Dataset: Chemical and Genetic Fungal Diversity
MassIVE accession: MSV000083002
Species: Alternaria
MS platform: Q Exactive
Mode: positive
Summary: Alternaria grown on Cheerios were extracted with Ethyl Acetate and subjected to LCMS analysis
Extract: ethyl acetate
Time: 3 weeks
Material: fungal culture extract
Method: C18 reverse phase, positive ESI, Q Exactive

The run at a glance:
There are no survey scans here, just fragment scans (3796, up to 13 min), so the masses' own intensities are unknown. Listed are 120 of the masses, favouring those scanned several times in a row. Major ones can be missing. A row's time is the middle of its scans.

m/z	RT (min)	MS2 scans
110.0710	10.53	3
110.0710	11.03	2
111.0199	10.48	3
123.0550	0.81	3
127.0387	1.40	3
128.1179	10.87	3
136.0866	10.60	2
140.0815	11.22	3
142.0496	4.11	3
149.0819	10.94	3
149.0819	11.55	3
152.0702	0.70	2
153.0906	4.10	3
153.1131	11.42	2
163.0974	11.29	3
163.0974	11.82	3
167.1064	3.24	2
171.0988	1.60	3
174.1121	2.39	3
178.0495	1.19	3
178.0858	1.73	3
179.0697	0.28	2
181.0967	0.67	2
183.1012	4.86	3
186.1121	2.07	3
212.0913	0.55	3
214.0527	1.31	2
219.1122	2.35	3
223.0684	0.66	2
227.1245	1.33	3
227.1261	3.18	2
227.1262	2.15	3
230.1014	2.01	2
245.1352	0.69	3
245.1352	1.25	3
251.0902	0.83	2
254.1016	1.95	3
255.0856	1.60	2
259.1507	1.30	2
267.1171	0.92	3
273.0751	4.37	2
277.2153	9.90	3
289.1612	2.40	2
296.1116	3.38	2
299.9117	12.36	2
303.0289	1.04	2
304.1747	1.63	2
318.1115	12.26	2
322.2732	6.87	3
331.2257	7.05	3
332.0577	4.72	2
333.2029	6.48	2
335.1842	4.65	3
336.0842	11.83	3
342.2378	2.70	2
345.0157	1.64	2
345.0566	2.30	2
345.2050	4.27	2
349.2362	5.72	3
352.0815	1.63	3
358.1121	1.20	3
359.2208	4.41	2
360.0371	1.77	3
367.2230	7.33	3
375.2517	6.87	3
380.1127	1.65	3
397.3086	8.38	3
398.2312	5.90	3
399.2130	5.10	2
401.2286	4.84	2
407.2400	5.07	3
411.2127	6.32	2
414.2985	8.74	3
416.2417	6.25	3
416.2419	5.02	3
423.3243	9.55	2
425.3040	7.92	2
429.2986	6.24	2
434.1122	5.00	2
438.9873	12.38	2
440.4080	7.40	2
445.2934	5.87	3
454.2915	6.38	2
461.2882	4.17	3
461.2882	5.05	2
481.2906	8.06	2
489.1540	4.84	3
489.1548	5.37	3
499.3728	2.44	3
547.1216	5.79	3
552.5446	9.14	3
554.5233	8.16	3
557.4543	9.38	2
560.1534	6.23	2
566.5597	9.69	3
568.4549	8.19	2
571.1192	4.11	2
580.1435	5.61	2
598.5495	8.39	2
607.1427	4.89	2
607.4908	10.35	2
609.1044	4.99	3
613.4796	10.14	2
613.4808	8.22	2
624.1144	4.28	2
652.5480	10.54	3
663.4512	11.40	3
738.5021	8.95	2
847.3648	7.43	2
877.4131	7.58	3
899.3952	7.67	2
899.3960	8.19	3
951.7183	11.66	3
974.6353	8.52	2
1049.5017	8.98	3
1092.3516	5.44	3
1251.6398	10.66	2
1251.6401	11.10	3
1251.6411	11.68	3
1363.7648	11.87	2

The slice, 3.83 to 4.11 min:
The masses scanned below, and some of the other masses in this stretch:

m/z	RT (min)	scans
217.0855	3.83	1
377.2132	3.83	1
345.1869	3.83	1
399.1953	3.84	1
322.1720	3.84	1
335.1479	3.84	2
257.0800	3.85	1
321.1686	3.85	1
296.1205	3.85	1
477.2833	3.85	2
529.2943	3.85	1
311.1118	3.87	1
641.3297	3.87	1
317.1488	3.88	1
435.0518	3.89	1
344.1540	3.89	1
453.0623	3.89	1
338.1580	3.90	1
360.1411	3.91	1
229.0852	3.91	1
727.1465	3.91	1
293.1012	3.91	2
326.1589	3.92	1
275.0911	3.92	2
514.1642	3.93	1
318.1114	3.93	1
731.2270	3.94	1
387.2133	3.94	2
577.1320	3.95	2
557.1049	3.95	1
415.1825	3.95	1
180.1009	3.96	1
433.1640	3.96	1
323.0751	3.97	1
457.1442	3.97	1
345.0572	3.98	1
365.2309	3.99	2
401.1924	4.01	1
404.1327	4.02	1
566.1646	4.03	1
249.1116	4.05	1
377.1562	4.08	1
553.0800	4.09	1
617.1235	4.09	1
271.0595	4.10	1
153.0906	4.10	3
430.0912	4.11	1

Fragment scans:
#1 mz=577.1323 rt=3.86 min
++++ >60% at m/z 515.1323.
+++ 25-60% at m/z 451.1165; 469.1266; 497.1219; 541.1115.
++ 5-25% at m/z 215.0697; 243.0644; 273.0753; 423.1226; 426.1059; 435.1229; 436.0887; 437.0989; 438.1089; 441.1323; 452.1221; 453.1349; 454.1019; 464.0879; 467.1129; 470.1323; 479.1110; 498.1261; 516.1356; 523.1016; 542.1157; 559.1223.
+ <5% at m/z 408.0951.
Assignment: [M+H]+ of C30H24O12; best candidate, uncertain: COc1cc(O)c2c(c1)C1=C(c3c(O)c(O)cc(C)c3-c3cc(OC)cc(O)c3C(=O)O)C(=O)C(O)=CC1(C)OC2=O.
Possible structures for C30H24O12 [M+H]+ (probability):
- COc1cc(O)c2c(c1)C1=C(c3c(O)c(O)cc(C)c3-c3cc(OC)cc(O)c3C(=O)O)C(=O)C(O)=CC1(C)OC2=O: 57%
- other: 43%
Fragment ions:
- m/z 559.1223 C30H23O11+ (loss of H2O)
- m/z 541.1115 C30H21O10+ (loss of 2 H2O)
- m/z 523.1016 C30H19O9+ (loss of 3 H2O)
- m/z 515.1323 C29H23O9+ (loss of CH2O3)
- m/z 497.1219 C29H21O8+ (loss of CH4O4)
- m/z 479.1110 C29H19O7+
- m/z 469.1266 C28H21O7+ (loss of C2H4O5)
- m/z 467.1129 C28H19O7+ (loss of C2H6O5)
- m/z 454.1019 C27H18O7+•
- m/z 451.1165 C28H19O6+ (loss of C2H6O6)
- m/z 441.1323 C27H21O6+ (loss of C3H4O6)
- m/z 435.1229 C28H19O5+ (loss of C2H6O7)
- m/z 423.1226 C27H19O5+ (loss of C3H6O7)
- m/z 273.0753 C15H13O5+
- m/z 243.0644 C14H11O4+
- m/z 215.0697 C13H11O3+

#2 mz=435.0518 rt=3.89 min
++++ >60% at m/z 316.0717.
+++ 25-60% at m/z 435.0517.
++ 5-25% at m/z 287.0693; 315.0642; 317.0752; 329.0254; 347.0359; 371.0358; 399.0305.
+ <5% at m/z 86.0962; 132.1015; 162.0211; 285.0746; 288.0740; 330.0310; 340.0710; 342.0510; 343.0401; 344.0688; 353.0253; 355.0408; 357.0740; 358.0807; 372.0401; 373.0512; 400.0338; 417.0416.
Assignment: Best ion formula, uncertain: C23H15O7S+. This ion alone may not settle the call.
Fragment ions:
- m/z 435.0517 precursor
- m/z 347.0359 C20H11O4S+ (loss of C3H4O3)
- m/z 316.0717 C20H12O4+•
- m/z 315.0642 C20H11O4+ (loss of C3H4O3S)
- m/z 287.0693 C19H11O3+ (loss of C4H4O4S)

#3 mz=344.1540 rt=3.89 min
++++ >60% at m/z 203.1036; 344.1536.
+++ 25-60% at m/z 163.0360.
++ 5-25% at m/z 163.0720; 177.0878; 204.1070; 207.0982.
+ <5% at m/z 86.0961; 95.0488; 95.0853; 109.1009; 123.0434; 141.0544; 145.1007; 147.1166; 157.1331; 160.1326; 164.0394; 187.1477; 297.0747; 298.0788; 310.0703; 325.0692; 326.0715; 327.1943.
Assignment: Best ion formula, uncertain: C18H24NaO5+. The selected precursor is its M+1 isotope peak.

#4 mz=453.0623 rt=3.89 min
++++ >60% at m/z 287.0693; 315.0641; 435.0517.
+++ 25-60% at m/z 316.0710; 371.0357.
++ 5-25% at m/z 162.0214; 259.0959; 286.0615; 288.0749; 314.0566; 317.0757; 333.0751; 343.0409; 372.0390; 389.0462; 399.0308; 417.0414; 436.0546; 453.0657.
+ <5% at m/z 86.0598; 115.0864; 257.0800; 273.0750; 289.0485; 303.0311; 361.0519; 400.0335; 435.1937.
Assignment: Ion C23H17O8S+, likely [M+H]+ of C23H16O8S; structure open.
Fragment ions:
- m/z 453.0657 precursor
- m/z 435.0517 C23H15O7S+ (loss of H2O)
- m/z 417.0414 C23H13O6S+ (loss of 2 H2O)
- m/z 389.0462 C22H13O5S+ (loss of CH2O2 + H2O)
- m/z 343.0409 C21H11O3S+ (loss of C2H6O5)
- m/z 333.0751 C20H13O5+ (loss of C3H4O3S)
- m/z 316.0710 C20H12O4+•
- m/z 315.0641 C20H11O4+ (loss of C3H6O4S)
- m/z 287.0693 C19H11O3+ (loss of C4H6O5S)
- m/z 286.0615 C19H10O3+•

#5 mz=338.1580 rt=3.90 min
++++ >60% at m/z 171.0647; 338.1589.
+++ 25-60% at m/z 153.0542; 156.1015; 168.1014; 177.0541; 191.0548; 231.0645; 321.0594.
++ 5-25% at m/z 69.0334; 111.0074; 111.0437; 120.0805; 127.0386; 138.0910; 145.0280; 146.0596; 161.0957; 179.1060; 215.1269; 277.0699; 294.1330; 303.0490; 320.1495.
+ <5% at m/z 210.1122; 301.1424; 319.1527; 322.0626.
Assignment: Best ion formula, uncertain: C17H24NO6+. A better scan would help confirm this.
Fragment ions:
- m/z 338.1589 precursor
- m/z 320.1495 C17H22NO5+ (loss of H2O)
- m/z 294.1330 C15H20NO5+ (loss of C2H4O)
- m/z 215.1269 C11H19O4+ (loss of C6H5NO2)
- m/z 210.1122 C11H16NO3+ (loss of C6H8O3)
- m/z 191.0548 C7H11O6+ (loss of C10H13N)
- m/z 179.1060 C11H15O2+ (loss of C6H9NO4)
- m/z 177.0541 C10H9O3+ (loss of C7H15NO3)
- m/z 171.0647 C8H11O4+ (loss of C9H13NO2)
- m/z 168.1014 C9H14NO2+ (loss of C8H10O4)
- m/z 161.0957 C11H13O+ (loss of C6H11NO5)
- m/z 156.1015 C8H14NO2+ (loss of C9H10O4)
- m/z 153.0542 C8H9O3+ (loss of C9H15NO3)
- m/z 146.0596 C9H8NO+ (loss of C8H16O5)
- m/z 145.0280 C9H5O2+ (loss of C8H19NO4)
- m/z 138.0910 C8H12NO+
- m/z 127.0386 C6H7O3+
- m/z 120.0805 C8H10N+
- m/z 111.0437 C6H7O2+
- m/z 111.0074 C5H3O3+
- m/z 69.0334 C4H5O+

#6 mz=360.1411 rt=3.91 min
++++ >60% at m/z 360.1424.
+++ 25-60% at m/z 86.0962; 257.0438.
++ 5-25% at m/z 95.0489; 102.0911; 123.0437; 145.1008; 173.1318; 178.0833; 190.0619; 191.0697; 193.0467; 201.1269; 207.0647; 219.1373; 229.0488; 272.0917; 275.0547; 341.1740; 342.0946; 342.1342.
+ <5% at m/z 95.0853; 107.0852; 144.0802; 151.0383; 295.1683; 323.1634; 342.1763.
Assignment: Formula candidates: C17H23NNaO6+ 0.59. The first would be C17H23NO6 as [M+Na]+. If C17H23NNaO6+: fragments: 272.0917 C15H14NO4+, 219.1373 C14H19O2+, 207.0647 C11H11O4+, 201.1269 C14H17O+, 193.0467 C8H10NaO4+, 191.0697 C11H11O3+, 178.0833 C8H13NNaO2+, 173.1318 C13H17+, 151.0383 C8H7O3+, 145.1008 C11H13+, 144.0802 C10H10N+, 123.0437 C7H7O2+, 107.0852 C8H11+, 102.0911 C5H12NO+, 95.0853 C7H11+, 95.0489 C6H7O+, 86.0962 C5H12N+.

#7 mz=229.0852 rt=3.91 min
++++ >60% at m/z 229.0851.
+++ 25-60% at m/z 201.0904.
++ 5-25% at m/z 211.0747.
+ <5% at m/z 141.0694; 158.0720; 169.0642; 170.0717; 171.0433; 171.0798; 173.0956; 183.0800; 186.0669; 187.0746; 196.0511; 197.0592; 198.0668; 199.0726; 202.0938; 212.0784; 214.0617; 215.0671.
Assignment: Ion formula C14H13O3+; adduct and structure open.
Fragment ions:
- m/z 229.0851 precursor
- m/z 214.0617 C13H10O3+•
- m/z 211.0747 C14H11O2+ (loss of H2O)
- m/z 201.0904 C13H13O2+ (loss of CO)
- m/z 198.0668 C13H10O2+•
- m/z 197.0592 C13H9O2+ (loss of CH4O)
- m/z 187.0746 C12H11O2+ (loss of C2H2O)
- m/z 183.0800 C13H11O+ (loss of CH2O2)
- m/z 173.0956 C12H13O+ (loss of C2O2)
- m/z 169.0642 C12H9O+ (loss of C2H4O2)
- m/z 141.0694 C11H9+ (loss of C3H4O3)

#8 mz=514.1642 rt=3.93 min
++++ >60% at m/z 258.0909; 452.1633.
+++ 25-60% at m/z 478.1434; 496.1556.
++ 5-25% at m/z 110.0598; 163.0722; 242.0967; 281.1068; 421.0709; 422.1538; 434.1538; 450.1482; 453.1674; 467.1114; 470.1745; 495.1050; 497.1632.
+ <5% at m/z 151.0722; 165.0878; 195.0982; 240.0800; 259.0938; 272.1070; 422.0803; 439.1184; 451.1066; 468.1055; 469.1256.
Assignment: Formula candidates: C28H29NNaO5S+ 0.38. Neutral losses: 2 H2O to 478.1434, CO2 to 470.1745, CH2O2 + H2O to 450.1482. By mass alone: 110.0598 C6H8NO+.

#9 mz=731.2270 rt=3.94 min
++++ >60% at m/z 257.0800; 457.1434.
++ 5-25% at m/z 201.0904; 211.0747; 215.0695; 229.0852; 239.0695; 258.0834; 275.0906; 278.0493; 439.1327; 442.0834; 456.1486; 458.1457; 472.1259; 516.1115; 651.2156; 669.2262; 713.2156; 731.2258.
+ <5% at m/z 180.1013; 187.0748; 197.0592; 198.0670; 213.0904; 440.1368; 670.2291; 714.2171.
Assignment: Formula candidates: C34H39N2O16+ 0.78. If C34H39N2O16+: peaks explained: 713.2156 C34H37N2O15+, 669.2262 C33H37N2O13+, 651.2156 C33H35N2O12+, 516.1115 C24H22NO12+, 456.1486 C20H26NO11+, 439.1327 C19H23N2O10+, 278.0493 C9H12NO9+, 275.0906 C15H15O5+, 257.0800 C15H13O4+, 239.0695 C15H11O3+, 229.0852 C14H13O3+, 215.0695 C13H11O3+, 211.0747 C14H11O2+, 201.0904 C13H13O2+. Neutral losses: H2O to 713.2156.

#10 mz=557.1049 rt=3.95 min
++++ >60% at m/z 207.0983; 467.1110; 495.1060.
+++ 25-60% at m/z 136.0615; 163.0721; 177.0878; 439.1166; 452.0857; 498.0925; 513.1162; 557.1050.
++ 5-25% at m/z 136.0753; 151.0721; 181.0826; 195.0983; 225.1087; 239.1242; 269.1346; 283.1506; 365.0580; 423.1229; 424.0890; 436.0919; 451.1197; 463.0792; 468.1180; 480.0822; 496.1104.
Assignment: Best ion formula, uncertain: C30H21O11+. This ion alone may not settle the call.
Fragment ions:
- m/z 557.1050 precursor
- m/z 513.1162 C29H21O9+ (loss of CO2)
- m/z 498.0925 C28H18O9+•
- m/z 495.1060 C29H19O8+ (loss of CH2O3)
- m/z 480.0822 C28H16O8+•
- m/z 468.1180 C28H20O7+•
- m/z 467.1110 C28H19O7+ (loss of C2H2O4)
- m/z 463.0792 C28H15O7+ (loss of C2H6O4)
- m/z 439.1166 C27H19O6+ (loss of C3H2O5)
- m/z 436.0919 C27H16O6+•
- m/z 423.1229 C27H19O5+ (loss of C3H2O6)

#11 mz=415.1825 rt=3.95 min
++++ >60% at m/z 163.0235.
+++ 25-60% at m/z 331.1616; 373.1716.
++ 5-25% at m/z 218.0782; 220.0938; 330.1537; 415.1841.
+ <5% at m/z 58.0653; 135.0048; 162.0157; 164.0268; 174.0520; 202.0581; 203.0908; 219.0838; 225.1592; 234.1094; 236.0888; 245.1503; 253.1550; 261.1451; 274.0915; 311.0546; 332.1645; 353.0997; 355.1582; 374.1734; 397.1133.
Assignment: Best ion formula, uncertain: C20H28N2NaO6+. This ion alone may not settle the call.
Fragment ions:
- m/z 415.1841 precursor
- m/z 373.1716 C18H26N2NaO5+ (loss of C2H2O)
- m/z 331.1616 C16H24N2NaO4+ (loss of C4H4O2)
- m/z 220.0938 C10H15NNaO3+ (loss of C10H13NO3)
- m/z 218.0782 C10H13NNaO3+ (loss of C10H15NO3)
- m/z 203.0908 C9H15O5+
- m/z 163.0235 C5H7O6+

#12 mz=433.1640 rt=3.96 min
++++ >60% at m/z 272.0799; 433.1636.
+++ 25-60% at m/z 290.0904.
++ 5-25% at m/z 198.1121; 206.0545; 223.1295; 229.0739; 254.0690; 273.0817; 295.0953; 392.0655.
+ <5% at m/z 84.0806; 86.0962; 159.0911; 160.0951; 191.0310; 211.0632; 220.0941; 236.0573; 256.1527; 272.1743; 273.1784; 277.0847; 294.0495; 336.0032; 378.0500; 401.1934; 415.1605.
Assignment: Not annotated.

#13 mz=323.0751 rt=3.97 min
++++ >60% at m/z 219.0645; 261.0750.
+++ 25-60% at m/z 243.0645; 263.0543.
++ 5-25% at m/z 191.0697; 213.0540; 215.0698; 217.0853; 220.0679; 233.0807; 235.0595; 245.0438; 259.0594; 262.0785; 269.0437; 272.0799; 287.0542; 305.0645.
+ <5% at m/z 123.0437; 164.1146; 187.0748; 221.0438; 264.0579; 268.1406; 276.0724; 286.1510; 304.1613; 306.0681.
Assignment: Ion C15H15O8+, likely [M+H]+ of C15H14O8; structure open.
Possible structures for C15H14O8 [M+H]+ (probability):
- COc1cc(O)c(C(=O)O)c(C2=CC(=O)OC2(C)CC(=O)O)c1: 32%
- COc1cc(O)c2c(c1)C1(CC(=O)O)OC(=O)CC1(C)OC2=O: 8%
- COc1cc(O)c2c(c1)C(=CC(=O)O)C(C)(CC(=O)O)OC2=O: 6%
- other: 54%
Fragment ions:
- m/z 305.0645 C15H13O7+ (loss of H2O)
- m/z 287.0542 C15H11O6+ (loss of 2 H2O)
- m/z 269.0437 C15H9O5+ (loss of 3 H2O)
- m/z 263.0543 C13H11O6+ (loss of C2H4O2)
- m/z 261.0750 C14H13O5+ (loss of CH2O3)
- m/z 259.0594 C14H11O5+ (loss of CH2O2 + H2O)
- m/z 245.0438 C13H9O5+ (loss of C2H6O3)
- m/z 243.0645 C14H11O4+ (loss of CH4O4)
- m/z 235.0595 C12H11O5+ (loss of C3H4O3)
- m/z 233.0807 C13H13O4+ (loss of C2H2O4)
- m/z 219.0645 C12H11O4+ (loss of C3H4O4)
- m/z 217.0853 C13H13O3+ (loss of C2H2O5)
- m/z 215.0698 C13H11O3+ (loss of C2H4O5)
- m/z 213.0540 C13H9O3+ (loss of C2H6O5)
- m/z 191.0697 C11H11O3+ (loss of C4H4O5)

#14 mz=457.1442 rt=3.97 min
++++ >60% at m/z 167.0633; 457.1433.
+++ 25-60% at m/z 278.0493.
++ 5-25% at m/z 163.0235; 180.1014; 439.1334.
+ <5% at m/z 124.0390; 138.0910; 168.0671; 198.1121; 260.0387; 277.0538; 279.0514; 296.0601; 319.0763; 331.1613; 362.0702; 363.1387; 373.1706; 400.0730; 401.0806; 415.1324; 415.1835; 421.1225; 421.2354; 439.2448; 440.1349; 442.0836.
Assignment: Neutral losses: H2O to 439.1334. By mass alone: 124.0390 C6H6NO2+.

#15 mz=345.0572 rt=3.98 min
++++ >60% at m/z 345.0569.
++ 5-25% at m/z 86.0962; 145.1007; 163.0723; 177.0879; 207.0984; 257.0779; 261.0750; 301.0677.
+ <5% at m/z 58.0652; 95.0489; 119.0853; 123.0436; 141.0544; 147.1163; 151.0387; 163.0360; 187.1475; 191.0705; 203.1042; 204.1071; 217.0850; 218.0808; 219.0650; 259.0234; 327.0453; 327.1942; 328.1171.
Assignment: Neutral losses: CO2 to 301.0677. By mass alone: 141.0544 C7H9O3+, 123.0436 C7H7O2+, 119.0853 C9H11+, 95.0489 C6H7O+, 86.0962 C5H12N+, 58.0652 C3H8N+. Often a marker: 86.0962 (leucine or isoleucine immonium); isomers are possible.

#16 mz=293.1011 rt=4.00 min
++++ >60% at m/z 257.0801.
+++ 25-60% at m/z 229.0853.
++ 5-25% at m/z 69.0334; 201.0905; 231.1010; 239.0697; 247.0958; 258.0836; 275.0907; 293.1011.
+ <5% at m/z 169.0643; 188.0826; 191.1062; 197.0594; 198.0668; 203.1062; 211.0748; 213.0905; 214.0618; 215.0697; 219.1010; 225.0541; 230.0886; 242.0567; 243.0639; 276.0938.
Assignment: Level 2: Altenuene | C15H16O6 | [M+H]+ | COc1cc(O)c2c(c1)C1=CC(O)C(O)CC1(C)OC2=O Isomers are not excluded.
Fragment ions:
- m/z 293.1011 precursor
- m/z 275.0907 C15H15O5+ (loss of H2O)
- m/z 257.0801 C15H13O4+ (loss of 2 H2O)
- m/z 247.0958 C14H15O4+ (loss of CH2O2)
- m/z 239.0697 C15H11O3+ (loss of 3 H2O)
- m/z 231.1010 C14H15O3+ (loss of CH2O3)
- m/z 229.0853 C14H13O3+ (loss of CH2O2 + H2O)
- m/z 225.0541 C14H9O3+
- m/z 219.1010 C13H15O3+ (loss of C2H2O3)
- m/z 215.0697 C13H11O3+ (loss of C2H6O3)
- m/z 213.0905 C14H13O2+ (loss of CH4O4)
- m/z 211.0748 C14H11O2+
- m/z 203.1062 C13H15O2+ (loss of C2H2O4)
- m/z 201.0905 C13H13O2+ (loss of C2H4O4)
- m/z 197.0594 C13H9O2+
- m/z 191.1062 C12H15O2+ (loss of C3H2O4)
- m/z 169.0643 C12H9O+ (loss of C3H8O5)

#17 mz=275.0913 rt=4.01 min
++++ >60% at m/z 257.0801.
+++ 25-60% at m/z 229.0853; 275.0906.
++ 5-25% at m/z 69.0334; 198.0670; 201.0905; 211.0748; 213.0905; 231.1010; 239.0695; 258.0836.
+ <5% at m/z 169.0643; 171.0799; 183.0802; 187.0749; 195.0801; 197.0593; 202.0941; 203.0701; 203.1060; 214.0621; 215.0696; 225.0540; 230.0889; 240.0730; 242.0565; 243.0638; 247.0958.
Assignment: Ion formula C15H15O5+; adduct and structure open.
Fragment ions:
- m/z 275.0906 precursor
- m/z 257.0801 C15H13O4+ (loss of H2O)
- m/z 239.0695 C15H11O3+ (loss of 2 H2O)
- m/z 231.1010 C14H15O3+ (loss of CO2)
- m/z 229.0853 C14H13O3+ (loss of CH2O2)
- m/z 213.0905 C14H13O2+ (loss of CH2O3)
- m/z 211.0748 C14H11O2+ (loss of CH2O2 + H2O)
- m/z 201.0905 C13H13O2+ (loss of C2H2O3)
- m/z 197.0593 C13H9O2+ (loss of C2H6O3)
- m/z 69.0334 C4H5O+

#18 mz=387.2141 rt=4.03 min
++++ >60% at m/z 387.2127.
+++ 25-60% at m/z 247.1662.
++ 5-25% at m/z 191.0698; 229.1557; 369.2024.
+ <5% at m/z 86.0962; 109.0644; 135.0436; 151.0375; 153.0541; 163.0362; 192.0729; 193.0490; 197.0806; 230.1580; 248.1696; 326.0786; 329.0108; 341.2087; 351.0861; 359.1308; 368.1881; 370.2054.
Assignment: Ion C21H32NaO5+, likely [M+Na]+ of C21H32O5; structure open.
Possible structures for C21H32O5 [M+Na]+ (probability):
- BCA 2, CC(=CCCC(C)C1=CCC(C)(O)C1CC1=C(O)C(O)CCC1=O)CO: 8%
- Talarolutin B, CC1CC(=O)C2=C(O1)OC1(C)CCC3C(C)(C)C(O)CC(O)C3(C)C1C2: 7%
- Tricycloalternarene 6a, CC(CCC(O)C(C)(C)O)C1=CCC2(C)OC3=C(CC12)C(=O)CCC3O: 4%
- other: 81%
Fragment ions:
- m/z 387.2127 precursor
- m/z 369.2024 C21H30NaO4+ (loss of H2O)
- m/z 247.1662 C14H24NaO2+ (loss of C7H8O3)
- m/z 229.1557 C14H22NaO+ (loss of C7H10O4)
- m/z 193.0490 C10H9O4+ (loss of C11H23NaO)
- m/z 191.0698 C11H11O3+ (loss of C10H21NaO2)
- m/z 163.0362 C7H8NaO3+

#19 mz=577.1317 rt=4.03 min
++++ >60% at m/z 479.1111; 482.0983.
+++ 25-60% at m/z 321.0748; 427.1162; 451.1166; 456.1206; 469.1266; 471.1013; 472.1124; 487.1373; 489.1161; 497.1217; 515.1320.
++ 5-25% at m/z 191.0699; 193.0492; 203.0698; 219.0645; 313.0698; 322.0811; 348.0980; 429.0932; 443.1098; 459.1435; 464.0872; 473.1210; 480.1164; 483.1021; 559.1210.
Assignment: Ion formula C30H25O12+; adduct and structure open.
Fragment ions:
- m/z 559.1210 C30H23O11+ (loss of H2O)
- m/z 515.1320 C29H23O9+ (loss of CH2O3)
- m/z 497.1217 C29H21O8+ (loss of CH4O4)
- m/z 489.1161 C27H21O9+ (loss of C3H4O3)
- m/z 487.1373 C28H23O8+ (loss of C2H2O4)
- m/z 482.0983 C28H18O8+•
- m/z 479.1111 C29H19O7+
- m/z 473.1210 C27H21O8+ (loss of C3H4O4)
- m/z 472.1124 C27H20O8+•
- m/z 469.1266 C28H21O7+ (loss of C2H4O5)
- m/z 464.0872 C28H16O7+•
- m/z 459.1435 C27H23O7+ (loss of C3H2O5)
- m/z 456.1206 C27H20O7+•
- m/z 451.1166 C28H19O6+ (loss of C2H6O6)
- m/z 443.1098 C26H19O7+ (loss of C4H6O5)
- m/z 427.1162 C26H19O6+ (loss of C4H6O6)
- m/z 348.0980 C21H16O5+•
- m/z 321.0748 C19H13O5+
- m/z 313.0698 C17H13O6+
- m/z 219.0645 C12H11O4+
- m/z 203.0698 C12H11O3+
- m/z 193.0492 C10H9O4+
- m/z 191.0699 C11H11O3+

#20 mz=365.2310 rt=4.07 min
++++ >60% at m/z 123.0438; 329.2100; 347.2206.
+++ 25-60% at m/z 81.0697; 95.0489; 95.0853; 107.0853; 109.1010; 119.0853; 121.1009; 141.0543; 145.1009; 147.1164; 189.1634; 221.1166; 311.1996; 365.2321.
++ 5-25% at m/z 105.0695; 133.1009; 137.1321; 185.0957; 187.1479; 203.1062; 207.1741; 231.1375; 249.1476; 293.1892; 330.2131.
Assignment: Elutes with scan 18, and together they fit one molecule, C21H32O5, as [M+Na]+ there and [M+H]+ here. So this ion is probably C21H33O5+.
Fragment ions:
- m/z 365.2321 precursor
- m/z 347.2206 C21H31O4+ (loss of H2O)
- m/z 329.2100 C21H29O3+ (loss of 2 H2O)
- m/z 311.1996 C21H27O2+ (loss of 3 H2O)
- m/z 293.1892 C21H25O+
- m/z 249.1476 C15H21O3+ (loss of C6H12O2)
- m/z 231.1375 C15H19O2+ (loss of C6H14O3)
- m/z 221.1166 C13H17O3+ (loss of C8H16O2)
- m/z 207.1741 C14H23O+ (loss of C7H10O4)
- m/z 203.1062 C13H15O2+ (loss of C8H18O3)
- m/z 189.1634 C14H21+ (loss of C7H12O5)
- m/z 187.1479 C14H19+ (loss of C7H14O5)
- m/z 185.0957 C13H13O+
- m/z 147.1164 C11H15+
- m/z 145.1009 C11H13+
- m/z 141.0543 C7H9O3+
- m/z 137.1321 C10H17+
- m/z 133.1009 C10H13+
- m/z 123.0438 C7H7O2+
- m/z 121.1009 C9H13+
- m/z 119.0853 C9H11+
- m/z 109.1010 C8H13+
- m/z 107.0853 C8H11+
- m/z 105.0695 C8H9+
- m/z 95.0853 C7H11+
- m/z 95.0489 C6H7O+
- m/z 81.0697 C6H9+

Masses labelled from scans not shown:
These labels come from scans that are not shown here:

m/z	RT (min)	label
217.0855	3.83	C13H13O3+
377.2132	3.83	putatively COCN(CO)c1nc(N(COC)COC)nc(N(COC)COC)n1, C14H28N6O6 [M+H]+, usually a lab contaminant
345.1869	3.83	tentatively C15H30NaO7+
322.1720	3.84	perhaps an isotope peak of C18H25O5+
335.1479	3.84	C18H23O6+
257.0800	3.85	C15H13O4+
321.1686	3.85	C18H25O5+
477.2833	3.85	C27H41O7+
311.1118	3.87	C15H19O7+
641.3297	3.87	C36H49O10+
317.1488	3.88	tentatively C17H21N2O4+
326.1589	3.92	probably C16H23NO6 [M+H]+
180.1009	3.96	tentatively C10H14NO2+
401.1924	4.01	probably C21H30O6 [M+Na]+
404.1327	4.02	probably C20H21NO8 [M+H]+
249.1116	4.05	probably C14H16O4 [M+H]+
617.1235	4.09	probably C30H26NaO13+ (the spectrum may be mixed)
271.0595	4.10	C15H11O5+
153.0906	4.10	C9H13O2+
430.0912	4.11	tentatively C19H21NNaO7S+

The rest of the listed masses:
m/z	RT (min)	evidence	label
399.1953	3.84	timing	probably [M+Na]+ of the molecule that gives 377.2132 (putatively COCN(CO)c1nc(N(COC)COC)nc(N(COC)COC)n1), usually a lab contaminant
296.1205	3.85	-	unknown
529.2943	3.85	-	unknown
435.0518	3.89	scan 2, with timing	probably [M+H-H2O]+ of the molecule that gives 453.0623 (C23H16O8S)
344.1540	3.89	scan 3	perhaps an isotope peak of C18H24NaO5+
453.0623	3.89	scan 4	probably C23H16O8S [M+H]+
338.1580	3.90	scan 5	tentatively C17H24NO6+
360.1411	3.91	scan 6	unknown
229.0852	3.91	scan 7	C14H13O3+
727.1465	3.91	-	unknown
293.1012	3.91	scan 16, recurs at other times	putatively Altenuene, C15H16O6 [M+H]+ (perhaps background, or a peak's tail)
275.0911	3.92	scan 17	C15H15O5+
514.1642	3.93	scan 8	unknown
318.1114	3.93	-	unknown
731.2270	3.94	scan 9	unknown
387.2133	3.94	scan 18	probably C21H32O5 [M+Na]+
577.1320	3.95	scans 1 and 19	tentatively COc1cc(O)c2c(c1)C1=C(c3c(O)c(O)cc(C)c3-c3cc(OC)cc(O)c3C(=O)O)C(=O)C(O)=CC1(C)OC2=O, C30H24O12 [M+H]+
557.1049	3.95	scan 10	tentatively C30H21O11+
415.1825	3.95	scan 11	tentatively C20H28N2NaO6+
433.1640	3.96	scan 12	unknown
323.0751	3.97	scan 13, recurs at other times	probably C15H14O8 [M+H]+ (perhaps background, or a peak's tail)
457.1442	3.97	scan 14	unknown
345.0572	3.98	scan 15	unknown
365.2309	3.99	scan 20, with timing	probably [M+H]+ of the molecule that gives 387.2133 (C21H32O5)
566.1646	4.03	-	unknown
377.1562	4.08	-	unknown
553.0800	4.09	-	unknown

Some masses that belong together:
- At 3.83 min, 2 masses probably come from one molecule, putatively COCN(CO)c1nc(N(COC)COC)nc(N(COC)COC)n1 (C14H28N6O6), usually a lab contaminant: 377.2132 [M+H]+ and 399.1953 [M+Na]+.
- At 3.89 min, 2 masses probably come from one molecule, C23H16O8S: 453.0623 [M+H]+ and 435.0518 [M+H-H2O]+.
- At 3.94 min, 2 masses probably come from one molecule, C21H32O5: 387.2133 [M+Na]+ and 365.2309 [M+H]+.